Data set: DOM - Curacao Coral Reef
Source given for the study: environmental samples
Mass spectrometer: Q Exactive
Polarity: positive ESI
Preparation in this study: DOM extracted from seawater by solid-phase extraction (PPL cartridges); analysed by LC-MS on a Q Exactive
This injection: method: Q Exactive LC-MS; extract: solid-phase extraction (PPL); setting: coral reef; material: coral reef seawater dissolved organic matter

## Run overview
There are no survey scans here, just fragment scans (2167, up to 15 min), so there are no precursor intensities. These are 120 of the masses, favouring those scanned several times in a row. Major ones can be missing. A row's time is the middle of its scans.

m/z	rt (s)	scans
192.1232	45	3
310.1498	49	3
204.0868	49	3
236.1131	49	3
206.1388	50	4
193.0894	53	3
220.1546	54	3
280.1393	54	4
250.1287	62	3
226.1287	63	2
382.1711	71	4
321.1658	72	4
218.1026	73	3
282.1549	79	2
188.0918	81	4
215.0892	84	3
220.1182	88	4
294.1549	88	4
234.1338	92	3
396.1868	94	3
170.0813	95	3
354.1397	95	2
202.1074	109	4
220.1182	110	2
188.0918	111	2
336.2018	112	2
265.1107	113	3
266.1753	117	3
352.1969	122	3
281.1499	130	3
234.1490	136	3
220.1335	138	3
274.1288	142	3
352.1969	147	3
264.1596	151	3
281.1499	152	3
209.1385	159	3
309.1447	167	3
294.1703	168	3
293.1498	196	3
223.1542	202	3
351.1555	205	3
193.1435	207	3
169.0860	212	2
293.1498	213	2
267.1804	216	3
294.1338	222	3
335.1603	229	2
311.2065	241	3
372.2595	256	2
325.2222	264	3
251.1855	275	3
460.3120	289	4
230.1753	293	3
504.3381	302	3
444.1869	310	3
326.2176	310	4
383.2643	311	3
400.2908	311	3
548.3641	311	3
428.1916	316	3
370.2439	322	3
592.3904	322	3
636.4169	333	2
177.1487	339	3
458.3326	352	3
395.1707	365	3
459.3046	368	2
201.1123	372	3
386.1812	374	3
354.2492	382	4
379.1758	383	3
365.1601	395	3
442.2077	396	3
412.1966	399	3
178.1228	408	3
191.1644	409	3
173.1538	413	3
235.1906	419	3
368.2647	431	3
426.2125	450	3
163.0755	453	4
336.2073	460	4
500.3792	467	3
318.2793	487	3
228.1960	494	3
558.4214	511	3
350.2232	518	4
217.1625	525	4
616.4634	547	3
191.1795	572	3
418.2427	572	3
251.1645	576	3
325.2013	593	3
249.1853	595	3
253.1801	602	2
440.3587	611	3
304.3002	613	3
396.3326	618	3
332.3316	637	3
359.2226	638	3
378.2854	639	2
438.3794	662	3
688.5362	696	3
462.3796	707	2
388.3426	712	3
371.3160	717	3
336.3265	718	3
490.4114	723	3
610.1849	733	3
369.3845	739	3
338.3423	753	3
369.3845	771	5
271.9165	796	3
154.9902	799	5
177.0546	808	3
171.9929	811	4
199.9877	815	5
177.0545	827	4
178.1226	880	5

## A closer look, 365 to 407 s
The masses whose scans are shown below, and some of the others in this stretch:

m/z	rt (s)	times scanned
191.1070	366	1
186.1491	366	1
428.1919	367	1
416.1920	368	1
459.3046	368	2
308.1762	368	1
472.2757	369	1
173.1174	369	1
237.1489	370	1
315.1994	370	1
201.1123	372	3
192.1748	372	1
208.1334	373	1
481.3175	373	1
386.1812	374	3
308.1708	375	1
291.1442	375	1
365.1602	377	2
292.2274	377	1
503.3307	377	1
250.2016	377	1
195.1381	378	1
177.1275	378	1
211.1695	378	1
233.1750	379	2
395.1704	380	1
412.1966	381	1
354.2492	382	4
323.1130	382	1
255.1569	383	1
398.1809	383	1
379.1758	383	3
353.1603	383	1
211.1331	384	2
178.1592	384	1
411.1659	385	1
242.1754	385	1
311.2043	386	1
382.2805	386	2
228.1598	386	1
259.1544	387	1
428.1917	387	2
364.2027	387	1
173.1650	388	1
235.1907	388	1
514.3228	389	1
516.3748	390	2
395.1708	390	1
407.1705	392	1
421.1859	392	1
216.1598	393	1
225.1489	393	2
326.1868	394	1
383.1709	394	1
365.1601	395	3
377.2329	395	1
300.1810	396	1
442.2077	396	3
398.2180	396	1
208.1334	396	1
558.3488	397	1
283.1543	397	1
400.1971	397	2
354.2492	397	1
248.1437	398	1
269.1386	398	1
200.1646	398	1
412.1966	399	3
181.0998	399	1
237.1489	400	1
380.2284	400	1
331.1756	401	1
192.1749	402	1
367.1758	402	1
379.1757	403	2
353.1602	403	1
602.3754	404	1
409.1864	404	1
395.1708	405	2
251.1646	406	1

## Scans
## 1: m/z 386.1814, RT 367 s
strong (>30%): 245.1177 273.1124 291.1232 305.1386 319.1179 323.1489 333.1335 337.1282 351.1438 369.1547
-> Ion C18H28NO8+, likely [M+NH4]+ of C18H24O8; structure open. (p = 0.98).
Peak assignments:
- m/z 369.1547 C18H25O8+ (NH3 lost)
- m/z 351.1438 C18H23O7+ (H2O + NH3 lost)
- m/z 337.1282 C17H21O7+
- m/z 333.1335 C18H21O6+ (2 H2O + NH3 lost)
- m/z 323.1489 C17H23O6+ (CH5NO2 lost)
- m/z 319.1179 C17H19O6+
- m/z 305.1386 C17H21O5+
- m/z 291.1232 C16H19O5+
- m/z 273.1124 C16H17O4+
- m/z 245.1177 C15H17O3+

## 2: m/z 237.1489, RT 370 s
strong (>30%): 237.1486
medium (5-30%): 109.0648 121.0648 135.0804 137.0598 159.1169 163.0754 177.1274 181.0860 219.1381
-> Ion C14H21O3+, likely [M+H]+ of C14H20O3; structure open. (p = 0.90).
Peak assignments:
- m/z 237.1486 C14H21O3+ (precursor)
- m/z 219.1381 C14H19O2+ (H2O lost)
- m/z 181.0860 C10H13O3+ (C4H8 lost)
- m/z 177.1274 C12H17O+ (C2H4O2 lost)
- m/z 163.0754 C10H11O2+ (C4H10O lost)
- m/z 159.1169 C12H15+ (C2H6O3 lost)
- m/z 137.0598 C8H9O2+
- m/z 135.0804 C9H11O+
- m/z 121.0648 C8H9O+
- m/z 109.0648 C7H9O+

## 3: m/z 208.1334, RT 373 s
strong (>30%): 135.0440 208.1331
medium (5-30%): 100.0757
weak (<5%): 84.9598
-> The ion is C12H18NO2+. (p = 1.00). Class: Benzene and substituted derivatives.
Peak assignments:
- m/z 208.1331 C12H18NO2+ (precursor)
- m/z 135.0440 C8H7O2+ (C4H11N lost)
- m/z 100.0757 C5H10NO+

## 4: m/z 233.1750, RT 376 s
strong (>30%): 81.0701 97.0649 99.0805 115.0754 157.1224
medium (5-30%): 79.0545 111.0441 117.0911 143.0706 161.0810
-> The ion is C12H25O4+. (p = 0.99).
Peak assignments:
- m/z 161.0810 C7H13O4+ (C5H12 lost)
- m/z 157.1224 C9H17O2+ (C3H8O2 lost)
- m/z 117.0911 C6H13O2+
- m/z 115.0754 C6H11O2+
- m/z 111.0441 C6H7O2+
- m/z 99.0805 C6H11O+
- m/z 97.0649 C6H9O+
- m/z 81.0701 C6H9+
- m/z 79.0545 C6H7+

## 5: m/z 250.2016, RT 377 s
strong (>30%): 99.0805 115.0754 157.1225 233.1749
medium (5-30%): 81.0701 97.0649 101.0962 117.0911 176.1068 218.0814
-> Ion C12H28NO4+, likely [M+NH4]+ of C12H24O4; structure open. (p = 0.97).
Peak assignments:
- m/z 233.1749 C12H25O4+ (NH3 lost)
- m/z 157.1225 C9H17O2+
- m/z 117.0911 C6H13O2+
- m/z 115.0754 C6H11O2+
- m/z 101.0962 C6H13O+
- m/z 99.0805 C6H11O+
- m/z 97.0649 C6H9O+
- m/z 81.0701 C6H9+

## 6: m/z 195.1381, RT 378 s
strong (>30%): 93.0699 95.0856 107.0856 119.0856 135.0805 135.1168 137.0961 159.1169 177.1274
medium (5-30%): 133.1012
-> The ion is C12H19O2+. (p = 1.00).
Peak assignments:
- m/z 177.1274 C12H17O+ (H2O lost)
- m/z 159.1169 C12H15+ (2 H2O lost)
- m/z 137.0961 C9H13O+ (C3H6O lost)
- m/z 135.1168 C10H15+ (C2H4O2 lost)
- m/z 135.0805 C9H11O+ (C3H8O lost)
- m/z 133.1012 C10H13+ (C2H6O2 lost)
- m/z 119.0856 C9H11+ (C3H8O2 lost)
- m/z 107.0856 C8H11+ (C4H8O2 lost)
- m/z 95.0856 C7H11+
- m/z 93.0699 C7H9+

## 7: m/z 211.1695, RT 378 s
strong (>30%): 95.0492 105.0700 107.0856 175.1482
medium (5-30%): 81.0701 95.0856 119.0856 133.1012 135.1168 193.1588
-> Ion C13H23O2+, likely [M+H]+ of C13H22O2; structure open. (p = 0.90).
Peak assignments:
- m/z 193.1588 C13H21O+ (H2O lost)
- m/z 175.1482 C13H19+ (2 H2O lost)
- m/z 135.1168 C10H15+ (C3H8O2 lost)
- m/z 133.1012 C10H13+
- m/z 107.0856 C8H11+
- m/z 105.0700 C8H9+
- m/z 95.0856 C7H11+
- m/z 95.0492 C6H7O+
- m/z 81.0701 C6H9+

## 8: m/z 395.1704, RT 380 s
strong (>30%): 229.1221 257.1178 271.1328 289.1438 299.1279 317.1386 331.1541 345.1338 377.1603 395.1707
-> The ion is C20H27O8+. (p = 1.00).
Peak assignments:
- m/z 395.1707 C20H27O8+ (precursor)
- m/z 377.1603 C20H25O7+ (H2O lost)
- m/z 345.1338 C19H21O6+
- m/z 331.1541 C19H23O5+ (CH2O2 + H2O lost)
- m/z 317.1386 C18H21O5+ (C2H6O3 lost)
- m/z 299.1279 C18H19O4+
- m/z 289.1438 C17H21O4+
- m/z 271.1328 C17H19O3+
- m/z 257.1178 C16H17O3+
- m/z 229.1221 C15H17O2+

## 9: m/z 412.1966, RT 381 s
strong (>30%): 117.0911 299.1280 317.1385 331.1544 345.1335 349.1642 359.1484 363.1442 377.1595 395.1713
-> Best ion formula, uncertain: C20H30NO8+. Another ion of the same compound would help confirm this. (p = 0.87).
Peak assignments:
- m/z 395.1713 C20H27O8+ (NH3 lost)
- m/z 377.1595 C20H25O7+ (H2O + NH3 lost)
- m/z 363.1442 C19H23O7+
- m/z 359.1484 C20H23O6+ (2 H2O + NH3 lost)
- m/z 349.1642 C19H25O6+ (CH5NO2 lost)
- m/z 345.1335 C19H21O6+
- m/z 331.1544 C19H23O5+
- m/z 317.1385 C18H21O5+
- m/z 299.1280 C18H19O4+
- m/z 117.0911 C6H13O2+

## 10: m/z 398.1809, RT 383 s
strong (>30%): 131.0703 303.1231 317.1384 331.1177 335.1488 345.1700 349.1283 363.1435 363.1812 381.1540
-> Ion C19H28NO8+, likely [M+NH4]+ of C19H24O8; structure open. (p = 0.95).
Peak assignments:
- m/z 381.1540 C19H25O8+ (NH3 lost)
- m/z 363.1435 C19H23O7+ (H2O + NH3 lost)
- m/z 349.1283 C18H21O7+
- m/z 335.1488 C18H23O6+ (CH5NO2 lost)
- m/z 331.1177 C18H19O6+
- m/z 317.1384 C18H21O5+
- m/z 303.1231 C17H19O5+
- m/z 131.0703 C6H11O3+

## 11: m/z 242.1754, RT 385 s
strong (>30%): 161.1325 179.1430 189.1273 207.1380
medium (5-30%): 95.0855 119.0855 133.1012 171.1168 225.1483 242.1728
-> The ion is C13H24NO3+. (p = 0.99).
Peak assignments:
- m/z 242.1728 C13H24NO3+ (precursor)
- m/z 225.1483 C13H21O3+ (NH3 lost)
- m/z 207.1380 C13H19O2+ (H2O + NH3 lost)
- m/z 189.1273 C13H17O+ (2 H2O + NH3 lost)
- m/z 179.1430 C12H19O+ (CH5NO2 lost)
- m/z 171.1168 C13H15+
- m/z 161.1325 C12H17+
- m/z 133.1012 C10H13+
- m/z 119.0855 C9H11+
- m/z 95.0855 C7H11+

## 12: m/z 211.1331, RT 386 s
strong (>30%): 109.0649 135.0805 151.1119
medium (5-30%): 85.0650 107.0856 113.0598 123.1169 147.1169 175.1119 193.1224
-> The ion is C12H19O3+. (p = 1.00).
Peak assignments:
- m/z 193.1224 C12H17O2+ (H2O lost)
- m/z 175.1119 C12H15O+ (2 H2O lost)
- m/z 151.1119 C10H15O+ (C2H4O2 lost)
- m/z 147.1169 C11H15+ (CH2O2 + H2O lost)
- m/z 135.0805 C9H11O+ (C3H8O2 lost)
- m/z 123.1169 C9H15+ (C3H4O3 lost)
- m/z 113.0598 C6H9O2+ (C6H10O lost)
- m/z 109.0649 C7H9O+
- m/z 107.0856 C8H11+
- m/z 85.0650 C5H9O+

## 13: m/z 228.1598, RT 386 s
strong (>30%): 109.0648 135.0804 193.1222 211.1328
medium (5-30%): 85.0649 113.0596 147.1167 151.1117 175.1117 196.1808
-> The ion is C12H22NO3+. (p = 1.00).
Peak assignments:
- m/z 211.1328 C12H19O3+ (NH3 lost)
- m/z 193.1222 C12H17O2+ (H2O + NH3 lost)
- m/z 175.1117 C12H15O+ (2 H2O + NH3 lost)
- m/z 151.1117 C10H15O+ (C2H7NO2 lost)
- m/z 147.1167 C11H15+
- m/z 135.0804 C9H11O+
- m/z 113.0596 C6H9O2+
- m/z 109.0648 C7H9O+
- m/z 85.0649 C5H9O+

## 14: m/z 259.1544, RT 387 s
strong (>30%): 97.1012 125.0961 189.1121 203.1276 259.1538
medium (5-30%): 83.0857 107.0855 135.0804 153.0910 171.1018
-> The ion is C13H23O5+. (p = 1.00).
Peak assignments:
- m/z 259.1538 C13H23O5+ (precursor)
- m/z 203.1276 C10H19O4+ (C3H4O lost)
- m/z 189.1121 C9H17O4+ (C4H6O lost)
- m/z 171.1018 C9H15O3+ (C4H8O2 lost)
- m/z 153.0910 C9H13O2+
- m/z 135.0804 C9H11O+
- m/z 125.0961 C8H13O+
- m/z 107.0855 C8H11+
- m/z 97.1012 C7H13+
- m/z 83.0857 C6H11+

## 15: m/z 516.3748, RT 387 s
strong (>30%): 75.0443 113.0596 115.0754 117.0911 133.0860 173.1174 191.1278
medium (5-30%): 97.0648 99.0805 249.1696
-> Ion C24H54NO10+, likely [M+NH4]+ of C24H50O10; structure open. (p = 0.95).
Peak assignments:
- m/z 249.1696 C12H25O5+
- m/z 191.1278 C9H19O4+
- m/z 173.1174 C9H17O3+
- m/z 133.0860 C6H13O3+
- m/z 117.0911 C6H13O2+
- m/z 115.0754 C6H11O2+
- m/z 113.0596 C6H9O2+
- m/z 99.0805 C6H11O+
- m/z 97.0648 C6H9O+
- m/z 75.0443 C3H7O2+

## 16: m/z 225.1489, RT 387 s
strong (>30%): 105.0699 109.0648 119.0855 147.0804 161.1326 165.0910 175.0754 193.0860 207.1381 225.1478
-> The ion is C13H21O3+. (p = 1.00).
Peak assignments:
- m/z 225.1478 C13H21O3+ (precursor)
- m/z 207.1381 C13H19O2+ (H2O lost)
- m/z 165.0910 C10H13O2+ (C3H8O lost)
- m/z 161.1326 C12H17+ (CH2O2 + H2O lost)
- m/z 147.0804 C10H11O+
- m/z 119.0855 C9H11+
- m/z 109.0648 C7H9O+
- m/z 105.0699 C8H9+

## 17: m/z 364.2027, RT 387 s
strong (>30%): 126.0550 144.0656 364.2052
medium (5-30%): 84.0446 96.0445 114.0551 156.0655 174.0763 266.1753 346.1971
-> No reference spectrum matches. Formula: undetermined. Small ions: 156.0655 C7H10NO3+, 144.0656 C6H10NO3+, 126.0550 C6H8NO2+, 114.0551 C5H8NO2+, 96.0445 C5H6NO+, 84.0446 C4H6NO+. Commonly read as 84.0446 (glutamate or glutamine fragment), though other structures fit.

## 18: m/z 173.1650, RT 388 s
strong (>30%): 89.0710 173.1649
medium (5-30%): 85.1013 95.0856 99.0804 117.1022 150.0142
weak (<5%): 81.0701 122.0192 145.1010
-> Ion C9H21N2O+, likely [M+H]+ of C9H20N2O; structure open. (p = 0.95).
Peak assignments:
- m/z 173.1649 C9H21N2O+ (precursor)
- m/z 117.1022 C5H13N2O+ (C4H8 lost)
- m/z 99.0804 C6H11O+ (C3H10N2 lost)
- m/z 95.0856 C7H11+
- m/z 89.0710 C3H9N2O+ (C6H12 lost)
- m/z 85.1013 C6H13+ (C3H8N2O lost)
Ranked candidates for C9H20N2O [M+H]+:
- 1,1-dimethyl-3-(3-methylpentan-2-yl)urea, CCC(C)C(C)NC(=O)N(C)C, p=0.19
- not listed, p=0.81

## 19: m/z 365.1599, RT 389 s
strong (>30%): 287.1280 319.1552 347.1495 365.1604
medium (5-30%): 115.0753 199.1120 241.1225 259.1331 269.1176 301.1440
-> The ion is C19H25O7+. (p = 1.00).
Peak assignments:
- m/z 365.1604 C19H25O7+ (precursor)
- m/z 347.1495 C19H23O6+ (H2O lost)
- m/z 301.1440 C18H21O4+ (CH2O2 + H2O lost)
- m/z 287.1280 C17H19O4+ (C2H6O3 lost)
- m/z 269.1176 C17H17O3+
- m/z 259.1331 C16H19O3+
- m/z 241.1225 C16H17O2+
- m/z 199.1120 C14H15O+
- m/z 115.0753 C6H11O2+

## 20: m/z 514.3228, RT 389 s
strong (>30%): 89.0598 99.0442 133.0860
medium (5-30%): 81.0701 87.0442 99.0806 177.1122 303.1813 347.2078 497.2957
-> Ion C23H48NO11+, likely [M+NH4]+ of C23H44O11; structure open. (p = 0.96).
Peak assignments:
- m/z 497.2957 C23H45O11+ (NH3 lost)
- m/z 177.1122 C8H17O4+
- m/z 133.0860 C6H13O3+
- m/z 99.0806 C6H11O+
- m/z 99.0442 C5H7O2+
- m/z 89.0598 C4H9O2+
- m/z 87.0442 C4H7O2+
- m/z 81.0701 C6H9+

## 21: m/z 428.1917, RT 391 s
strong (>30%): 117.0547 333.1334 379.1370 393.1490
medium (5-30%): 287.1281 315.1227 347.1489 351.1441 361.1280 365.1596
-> Ion C20H30NO9+, likely [M+NH4]+ of C20H26O9; structure open. (p = 0.96).
Peak assignments:
- m/z 365.1596 C19H25O7+ (CH5NO2 lost)
- m/z 361.1280 C19H21O7+
- m/z 351.1441 C18H23O7+ (C2H7NO2 lost)
- m/z 347.1489 C19H23O6+
- m/z 333.1334 C18H21O6+
- m/z 315.1227 C18H19O5+
- m/z 287.1281 C17H19O4+
- m/z 117.0547 C5H9O3+

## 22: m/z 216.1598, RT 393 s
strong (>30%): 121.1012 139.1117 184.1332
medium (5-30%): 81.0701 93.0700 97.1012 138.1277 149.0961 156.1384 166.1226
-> Ion C11H22NO3+, likely [M+H]+ of C11H21NO3; structure open. (p = 1.00). Class: Fatty Acyls.
Peak assignments:
- m/z 184.1332 C10H18NO2+ (CH4O lost)
- m/z 166.1226 C10H16NO+
- m/z 156.1384 C9H18NO+ (C2H4O2 lost)
- m/z 149.0961 C10H13O+
- m/z 139.1117 C9H15O+ (C2H7NO2 lost)
- m/z 138.1277 C9H16N+ (C2H6O3 lost)
- m/z 121.1012 C9H13+
- m/z 97.1012 C7H13+
- m/z 93.0700 C7H9+
- m/z 81.0701 C6H9+

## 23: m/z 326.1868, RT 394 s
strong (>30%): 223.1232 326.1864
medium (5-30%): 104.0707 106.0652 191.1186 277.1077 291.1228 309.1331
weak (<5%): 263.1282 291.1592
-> Ion C19H24N3O2+, likely [M+H]+ of C19H23N3O2; structure open. (p = 0.85).
Peak assignments:
- m/z 326.1864 C19H24N3O2+ (precursor)
- m/z 223.1232 C15H15N2+
- m/z 191.1186 C11H15N2O+
- m/z 106.0652 C7H8N+
- m/z 104.0707 C4H10NO2+
Ranked candidates for C19H23N3O2 [M+H]+:
- Ergonovine, CC(CO)NC(=O)C1C=C2c3cccc4[nH]cc(c34)CC2N(C)C1, p=0.24
- not listed, p=0.76

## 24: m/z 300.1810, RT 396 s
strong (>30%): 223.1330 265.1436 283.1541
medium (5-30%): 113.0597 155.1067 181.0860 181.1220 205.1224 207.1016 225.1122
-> Ion C15H26NO5+, likely [M+NH4]+ of C15H22O5; structure open. (p = 0.99).
Peak assignments:
- m/z 283.1541 C15H23O5+ (NH3 lost)
- m/z 265.1436 C15H21O4+ (H2O + NH3 lost)
- m/z 225.1122 C12H17O4+ (C3H9NO lost)
- m/z 223.1330 C13H19O3+ (C2H7NO2 lost)
- m/z 207.1016 C12H15O3+
- m/z 205.1224 C13H17O2+
- m/z 181.1220 C11H17O2+
- m/z 181.0860 C10H13O3+
- m/z 155.1067 C9H15O2+
- m/z 113.0597 C6H9O2+

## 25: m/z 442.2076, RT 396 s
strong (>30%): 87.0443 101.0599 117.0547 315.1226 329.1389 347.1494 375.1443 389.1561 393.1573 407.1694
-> Ion C21H32NO9+, likely [M+NH4]+ of C21H28O9; structure open. (p = 0.94).
Peak assignments:
- m/z 407.1694 C21H27O8+ (H2O + NH3 lost)
- m/z 375.1443 C20H23O7+
- m/z 347.1494 C19H23O6+
- m/z 329.1389 C19H21O5+
- m/z 315.1226 C18H19O5+
- m/z 117.0547 C5H9O3+
- m/z 101.0599 C5H9O2+
- m/z 87.0443 C4H7O2+

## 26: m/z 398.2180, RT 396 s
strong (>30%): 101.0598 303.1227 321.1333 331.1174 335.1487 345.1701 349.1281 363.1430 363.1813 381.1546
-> Ion C20H32NO7+, likely [M+NH4]+ of C20H28O7; structure open. (p = 0.96).
Peak assignments:
- m/z 363.1813 C20H27O6+ (H2O + NH3 lost)
- m/z 345.1701 C20H25O5+ (2 H2O + NH3 lost)
- m/z 335.1487 C18H23O6+
- m/z 321.1333 C17H21O6+
- m/z 303.1227 C17H19O5+
- m/z 101.0598 C5H9O2+

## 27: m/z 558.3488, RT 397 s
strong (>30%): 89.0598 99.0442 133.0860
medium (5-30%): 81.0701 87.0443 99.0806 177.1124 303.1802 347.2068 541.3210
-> Ion C25H52NO12+, likely [M+NH4]+ of C25H48O12; structure open. (p = 0.99).
Peak assignments:
- m/z 541.3210 C25H49O12+ (NH3 lost)
- m/z 303.1802 C15H27O6+
- m/z 177.1124 C8H17O4+
- m/z 133.0860 C6H13O3+
- m/z 99.0806 C6H11O+
- m/z 99.0442 C5H7O2+
- m/z 89.0598 C4H9O2+
- m/z 87.0443 C4H7O2+
- m/z 81.0701 C6H9+

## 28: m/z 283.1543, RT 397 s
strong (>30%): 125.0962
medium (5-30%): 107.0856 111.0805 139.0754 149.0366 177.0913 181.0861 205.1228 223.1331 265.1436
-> Appears at about the same time as scan 24, and the two masses fit one molecule, C15H22O5, as [M+NH4]+ there and [M+H]+ here. That would make the ion C15H23O5+.
Peak assignments:
- m/z 265.1436 C15H21O4+ (H2O lost)
- m/z 223.1331 C13H19O3+ (C2H4O2 lost)
- m/z 205.1228 C13H17O2+ (C2H6O3 lost)
- m/z 181.0861 C10H13O3+
- m/z 177.0913 C11H13O2+
- m/z 139.0754 C8H11O2+
- m/z 125.0962 C8H13O+
- m/z 111.0805 C7H11O+
- m/z 107.0856 C8H11+

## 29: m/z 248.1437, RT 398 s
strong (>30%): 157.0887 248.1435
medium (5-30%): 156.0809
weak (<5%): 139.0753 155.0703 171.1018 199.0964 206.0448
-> The ion is C18H18N+. (p = 0.98).
Peak assignments:
- m/z 248.1435 C18H18N+ (precursor)
- m/z 157.0887 C11H11N+•
- m/z 156.0809 C11H10N+ (C7H8 lost)

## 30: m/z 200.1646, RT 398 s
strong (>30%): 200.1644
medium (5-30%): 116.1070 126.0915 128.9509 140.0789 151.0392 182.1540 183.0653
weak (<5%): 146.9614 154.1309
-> Ion C11H22NO2+, likely [M+H]+ of C11H21NO2; structure open.

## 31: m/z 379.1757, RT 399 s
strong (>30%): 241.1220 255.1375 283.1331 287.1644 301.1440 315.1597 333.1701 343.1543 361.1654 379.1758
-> The ion is C20H27O7+. (p = 1.00).
Peak assignments:
- m/z 379.1758 C20H27O7+ (precursor)
- m/z 361.1654 C20H25O6+ (H2O lost)
- m/z 343.1543 C20H23O5+ (2 H2O lost)
- m/z 333.1701 C19H25O5+ (CH2O2 lost)
- m/z 315.1597 C19H23O4+ (CH2O2 + H2O lost)
- m/z 301.1440 C18H21O4+ (C2H6O3 lost)
- m/z 287.1644 C18H23O3+ (C2H4O4 lost)
- m/z 283.1331 C18H19O3+
- m/z 255.1375 C17H19O2+
- m/z 241.1220 C16H17O2+

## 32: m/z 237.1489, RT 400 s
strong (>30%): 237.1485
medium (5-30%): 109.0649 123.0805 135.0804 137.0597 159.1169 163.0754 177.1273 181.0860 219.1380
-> Ion C14H21O3+, likely [M+H]+ of C14H20O3; structure open. (p = 0.90).
Peak assignments:
- m/z 237.1485 C14H21O3+ (precursor)
- m/z 219.1380 C14H19O2+ (H2O lost)
- m/z 181.0860 C10H13O3+ (C4H8 lost)
- m/z 177.1273 C12H17O+ (C2H4O2 lost)
- m/z 163.0754 C10H11O2+ (C4H10O lost)
- m/z 159.1169 C12H15+ (C2H6O3 lost)
- m/z 137.0597 C8H9O2+
- m/z 135.0804 C9H11O+
- m/z 123.0805 C8H11O+
- m/z 109.0649 C7H9O+

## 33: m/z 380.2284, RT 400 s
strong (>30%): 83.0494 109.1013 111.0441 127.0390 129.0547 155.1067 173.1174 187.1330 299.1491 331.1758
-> Ion C17H34NO8+, likely [M+NH4]+ of C17H30O8; structure open. (p = 0.98).
Peak assignments:
- m/z 331.1758 C16H27O7+
- m/z 299.1491 C15H23O6+
- m/z 187.1330 C10H19O3+
- m/z 173.1174 C9H17O3+
- m/z 155.1067 C9H15O2+
- m/z 129.0547 C6H9O3+
- m/z 127.0390 C6H7O3+
- m/z 111.0441 C6H7O2+
- m/z 109.1013 C8H13+
- m/z 83.0494 C5H7O+

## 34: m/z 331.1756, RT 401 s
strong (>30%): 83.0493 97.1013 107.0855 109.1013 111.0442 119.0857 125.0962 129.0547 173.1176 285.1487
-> Best ion formula, uncertain: C16H27O7+. (p = 0.72).
Peak assignments:
- m/z 173.1176 C9H17O3+
- m/z 129.0547 C6H9O3+
- m/z 125.0962 C8H13O+
- m/z 119.0857 C9H11+
- m/z 111.0442 C6H7O2+
- m/z 109.1013 C8H13+
- m/z 107.0855 C8H11+
- m/z 97.1013 C7H13+
- m/z 83.0493 C5H7O+

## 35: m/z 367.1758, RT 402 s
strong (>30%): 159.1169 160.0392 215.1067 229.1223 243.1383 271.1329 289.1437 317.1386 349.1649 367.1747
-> Ion C19H27O7+, likely [M+H]+ of C19H26O7; structure open. (p = 0.96).
Peak assignments:
- m/z 367.1747 C19H27O7+ (precursor)
- m/z 349.1649 C19H25O6+ (H2O lost)
- m/z 317.1386 C18H21O5+
- m/z 289.1437 C17H21O4+ (C2H6O3 lost)
- m/z 271.1329 C17H19O3+
- m/z 243.1383 C16H19O2+
- m/z 229.1223 C15H17O2+
- m/z 215.1067 C14H15O2+
- m/z 159.1169 C12H15+

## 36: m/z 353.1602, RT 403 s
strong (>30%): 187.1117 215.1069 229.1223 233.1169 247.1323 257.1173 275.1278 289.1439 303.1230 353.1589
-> Ion C18H25O7+, likely [M+H]+ of C18H24O7; structure open. (p = 0.89).
Peak assignments:
- m/z 353.1589 C18H25O7+ (precursor)
- m/z 303.1230 C17H19O5+
- m/z 289.1439 C17H21O4+ (CH2O2 + H2O lost)
- m/z 275.1278 C16H19O4+ (C2H6O3 lost)
- m/z 257.1173 C16H17O3+
- m/z 247.1323 C15H19O3+
- m/z 233.1169 C14H17O3+
- m/z 229.1223 C15H17O2+
- m/z 215.1069 C14H15O2+
- m/z 187.1117 C13H15O+

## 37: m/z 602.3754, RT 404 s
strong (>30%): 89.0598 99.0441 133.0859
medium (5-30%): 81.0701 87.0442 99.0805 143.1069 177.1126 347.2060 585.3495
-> Ion C27H56NO13+, likely [M+NH4]+ of C27H52O13; structure open. (p = 1.00).
Peak assignments:
- m/z 585.3495 C27H53O13+ (NH3 lost)
- m/z 177.1126 C8H17O4+
- m/z 143.1069 C8H15O2+
- m/z 133.0859 C6H13O3+
- m/z 99.0805 C6H11O+
- m/z 99.0441 C5H7O2+
- m/z 89.0598 C4H9O2+
- m/z 87.0442 C4H7O2+
- m/z 81.0701 C6H9+

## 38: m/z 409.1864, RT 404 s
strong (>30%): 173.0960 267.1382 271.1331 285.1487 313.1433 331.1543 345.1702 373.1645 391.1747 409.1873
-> Ion C21H29O8+, likely [M+H]+ of C21H28O8; structure open. (p = 0.95).
Peak assignments:
- m/z 409.1873 C21H29O8+ (precursor)
- m/z 391.1747 C21H27O7+ (H2O lost)
- m/z 373.1645 C21H25O6+ (2 H2O lost)
- m/z 345.1702 C20H25O5+ (CH2O2 + H2O lost)
- m/z 331.1543 C19H23O5+ (C2H6O3 lost)
- m/z 313.1433 C19H21O4+
- m/z 285.1487 C18H21O3+
- m/z 271.1331 C17H19O3+
- m/z 267.1382 C18H19O2+
- m/z 173.0960 C12H13O+

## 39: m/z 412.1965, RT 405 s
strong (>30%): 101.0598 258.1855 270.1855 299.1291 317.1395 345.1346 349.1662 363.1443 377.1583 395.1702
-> The ion is C20H30NO8+. (p = 1.00).
Peak assignments:
- m/z 395.1702 C20H27O8+ (NH3 lost)
- m/z 377.1583 C20H25O7+ (H2O + NH3 lost)
- m/z 363.1443 C19H23O7+
- m/z 270.1855 C18H24NO+
- m/z 258.1855 C17H24NO+
- m/z 101.0598 C5H9O2+

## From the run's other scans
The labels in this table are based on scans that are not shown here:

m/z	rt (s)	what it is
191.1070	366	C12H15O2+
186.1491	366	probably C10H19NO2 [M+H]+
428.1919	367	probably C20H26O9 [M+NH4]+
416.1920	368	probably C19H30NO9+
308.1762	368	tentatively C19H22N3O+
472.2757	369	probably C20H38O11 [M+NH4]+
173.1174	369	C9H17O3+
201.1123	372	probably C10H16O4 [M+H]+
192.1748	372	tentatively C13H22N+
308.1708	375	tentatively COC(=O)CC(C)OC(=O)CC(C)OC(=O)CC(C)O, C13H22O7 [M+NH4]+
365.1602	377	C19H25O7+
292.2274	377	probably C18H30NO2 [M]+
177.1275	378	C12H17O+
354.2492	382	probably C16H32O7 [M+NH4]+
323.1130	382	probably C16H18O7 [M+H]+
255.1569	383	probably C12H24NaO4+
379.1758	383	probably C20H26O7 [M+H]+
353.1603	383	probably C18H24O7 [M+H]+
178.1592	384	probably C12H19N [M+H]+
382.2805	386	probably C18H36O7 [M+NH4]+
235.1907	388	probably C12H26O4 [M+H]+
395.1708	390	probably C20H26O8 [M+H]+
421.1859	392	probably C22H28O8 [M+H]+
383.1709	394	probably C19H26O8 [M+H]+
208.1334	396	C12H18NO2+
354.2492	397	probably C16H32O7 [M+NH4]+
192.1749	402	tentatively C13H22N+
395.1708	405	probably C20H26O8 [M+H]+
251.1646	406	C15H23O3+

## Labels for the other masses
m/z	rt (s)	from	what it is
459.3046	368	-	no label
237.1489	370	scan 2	probably C14H20O3 [M+H]+
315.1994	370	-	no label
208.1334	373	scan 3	C12H18NO2+
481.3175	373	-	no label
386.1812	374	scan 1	probably C18H24O8 [M+NH4]+
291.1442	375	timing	probably [M+H]+ of the molecule that gives 308.1708 (tentatively COC(=O)CC(C)OC(=O)CC(C)OC(=O)CC(C)O)
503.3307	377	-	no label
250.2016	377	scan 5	probably C12H24O4 [M+NH4]+
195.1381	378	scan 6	C12H19O2+
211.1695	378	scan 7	probably C13H22O2 [M+H]+
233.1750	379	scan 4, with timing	probably [M+H]+ of the molecule that gives 250.2016 (C12H24O4)
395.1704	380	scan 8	C20H27O8+
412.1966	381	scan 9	tentatively C20H30NO8+
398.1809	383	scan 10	probably C19H24O8 [M+NH4]+
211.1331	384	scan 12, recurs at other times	C12H19O3+ (perhaps background, or a peak's tail)
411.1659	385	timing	probably [M+H]+ of the molecule that gives 428.1917 (C20H26O9)
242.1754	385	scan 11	C13H24NO3+
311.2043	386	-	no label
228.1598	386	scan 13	C12H22NO3+
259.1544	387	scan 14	C13H23O5+
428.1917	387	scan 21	probably C20H26O9 [M+NH4]+
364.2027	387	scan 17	no label
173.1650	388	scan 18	probably C9H20N2O [M+H]+
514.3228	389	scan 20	probably C23H44O11 [M+NH4]+
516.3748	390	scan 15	probably C24H50O10 [M+NH4]+
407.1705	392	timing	probably [M+H-H2O]+ of the molecule that gives 442.2077 (C21H28O9)
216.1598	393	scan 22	probably C11H21NO3 [M+H]+
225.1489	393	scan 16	C13H21O3+
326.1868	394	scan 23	probably C19H23N3O2 [M+H]+
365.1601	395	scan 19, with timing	probably [M+H-H2O]+ of the molecule that gives 383.1709 (C19H26O8)
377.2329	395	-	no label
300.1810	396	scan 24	probably C15H22O5 [M+NH4]+
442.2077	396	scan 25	probably C21H28O9 [M+NH4]+
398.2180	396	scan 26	probably C20H28O7 [M+NH4]+
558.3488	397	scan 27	probably C25H48O12 [M+NH4]+
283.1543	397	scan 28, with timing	probably [M+H]+ of the molecule that gives 300.1810 (C15H22O5)
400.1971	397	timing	probably [M+NH4]+ of the molecule that gives 383.1709 (C19H26O8)
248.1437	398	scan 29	C18H18N+
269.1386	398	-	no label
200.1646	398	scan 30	probably C11H21NO2 [M+H]+
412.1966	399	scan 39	C20H30NO8+
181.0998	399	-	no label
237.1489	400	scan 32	probably C14H20O3 [M+H]+
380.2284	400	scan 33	probably C17H30O8 [M+NH4]+
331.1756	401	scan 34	tentatively C16H27O7+
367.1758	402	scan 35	probably C19H26O7 [M+H]+
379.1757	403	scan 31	C20H27O7+
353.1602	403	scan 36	probably C18H24O7 [M+H]+
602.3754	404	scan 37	probably C27H52O13 [M+NH4]+
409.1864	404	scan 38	probably C21H28O8 [M+H]+

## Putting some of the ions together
- At 375 s, 2 masses probably come from one molecule, tentatively COC(=O)CC(C)OC(=O)CC(C)OC(=O)CC(C)O (C13H22O7): 308.1708 [M+NH4]+ and 291.1442 [M+H]+.
- At 377 s, 2 masses probably come from one molecule, C12H24O4: 250.2016 [M+NH4]+ and 233.1750 [M+H]+.
- At 387 s, 2 masses probably come from one molecule, C20H26O9: 428.1917 [M+NH4]+ and 411.1659 [M+H]+.
- At 394 s, 3 masses probably come from one molecule, C19H26O8: 383.1709 [M+H]+, 400.1971 [M+NH4]+ and 365.1601 [M+H-H2O]+.
- At 396 s, 2 masses probably come from one molecule, C15H22O5: 300.1810 [M+NH4]+ and 283.1543 [M+H]+.
- At 396 s, 2 masses probably come from one molecule, C21H28O9: 442.2077 [M+NH4]+ and 407.1705 [M+H-H2O]+.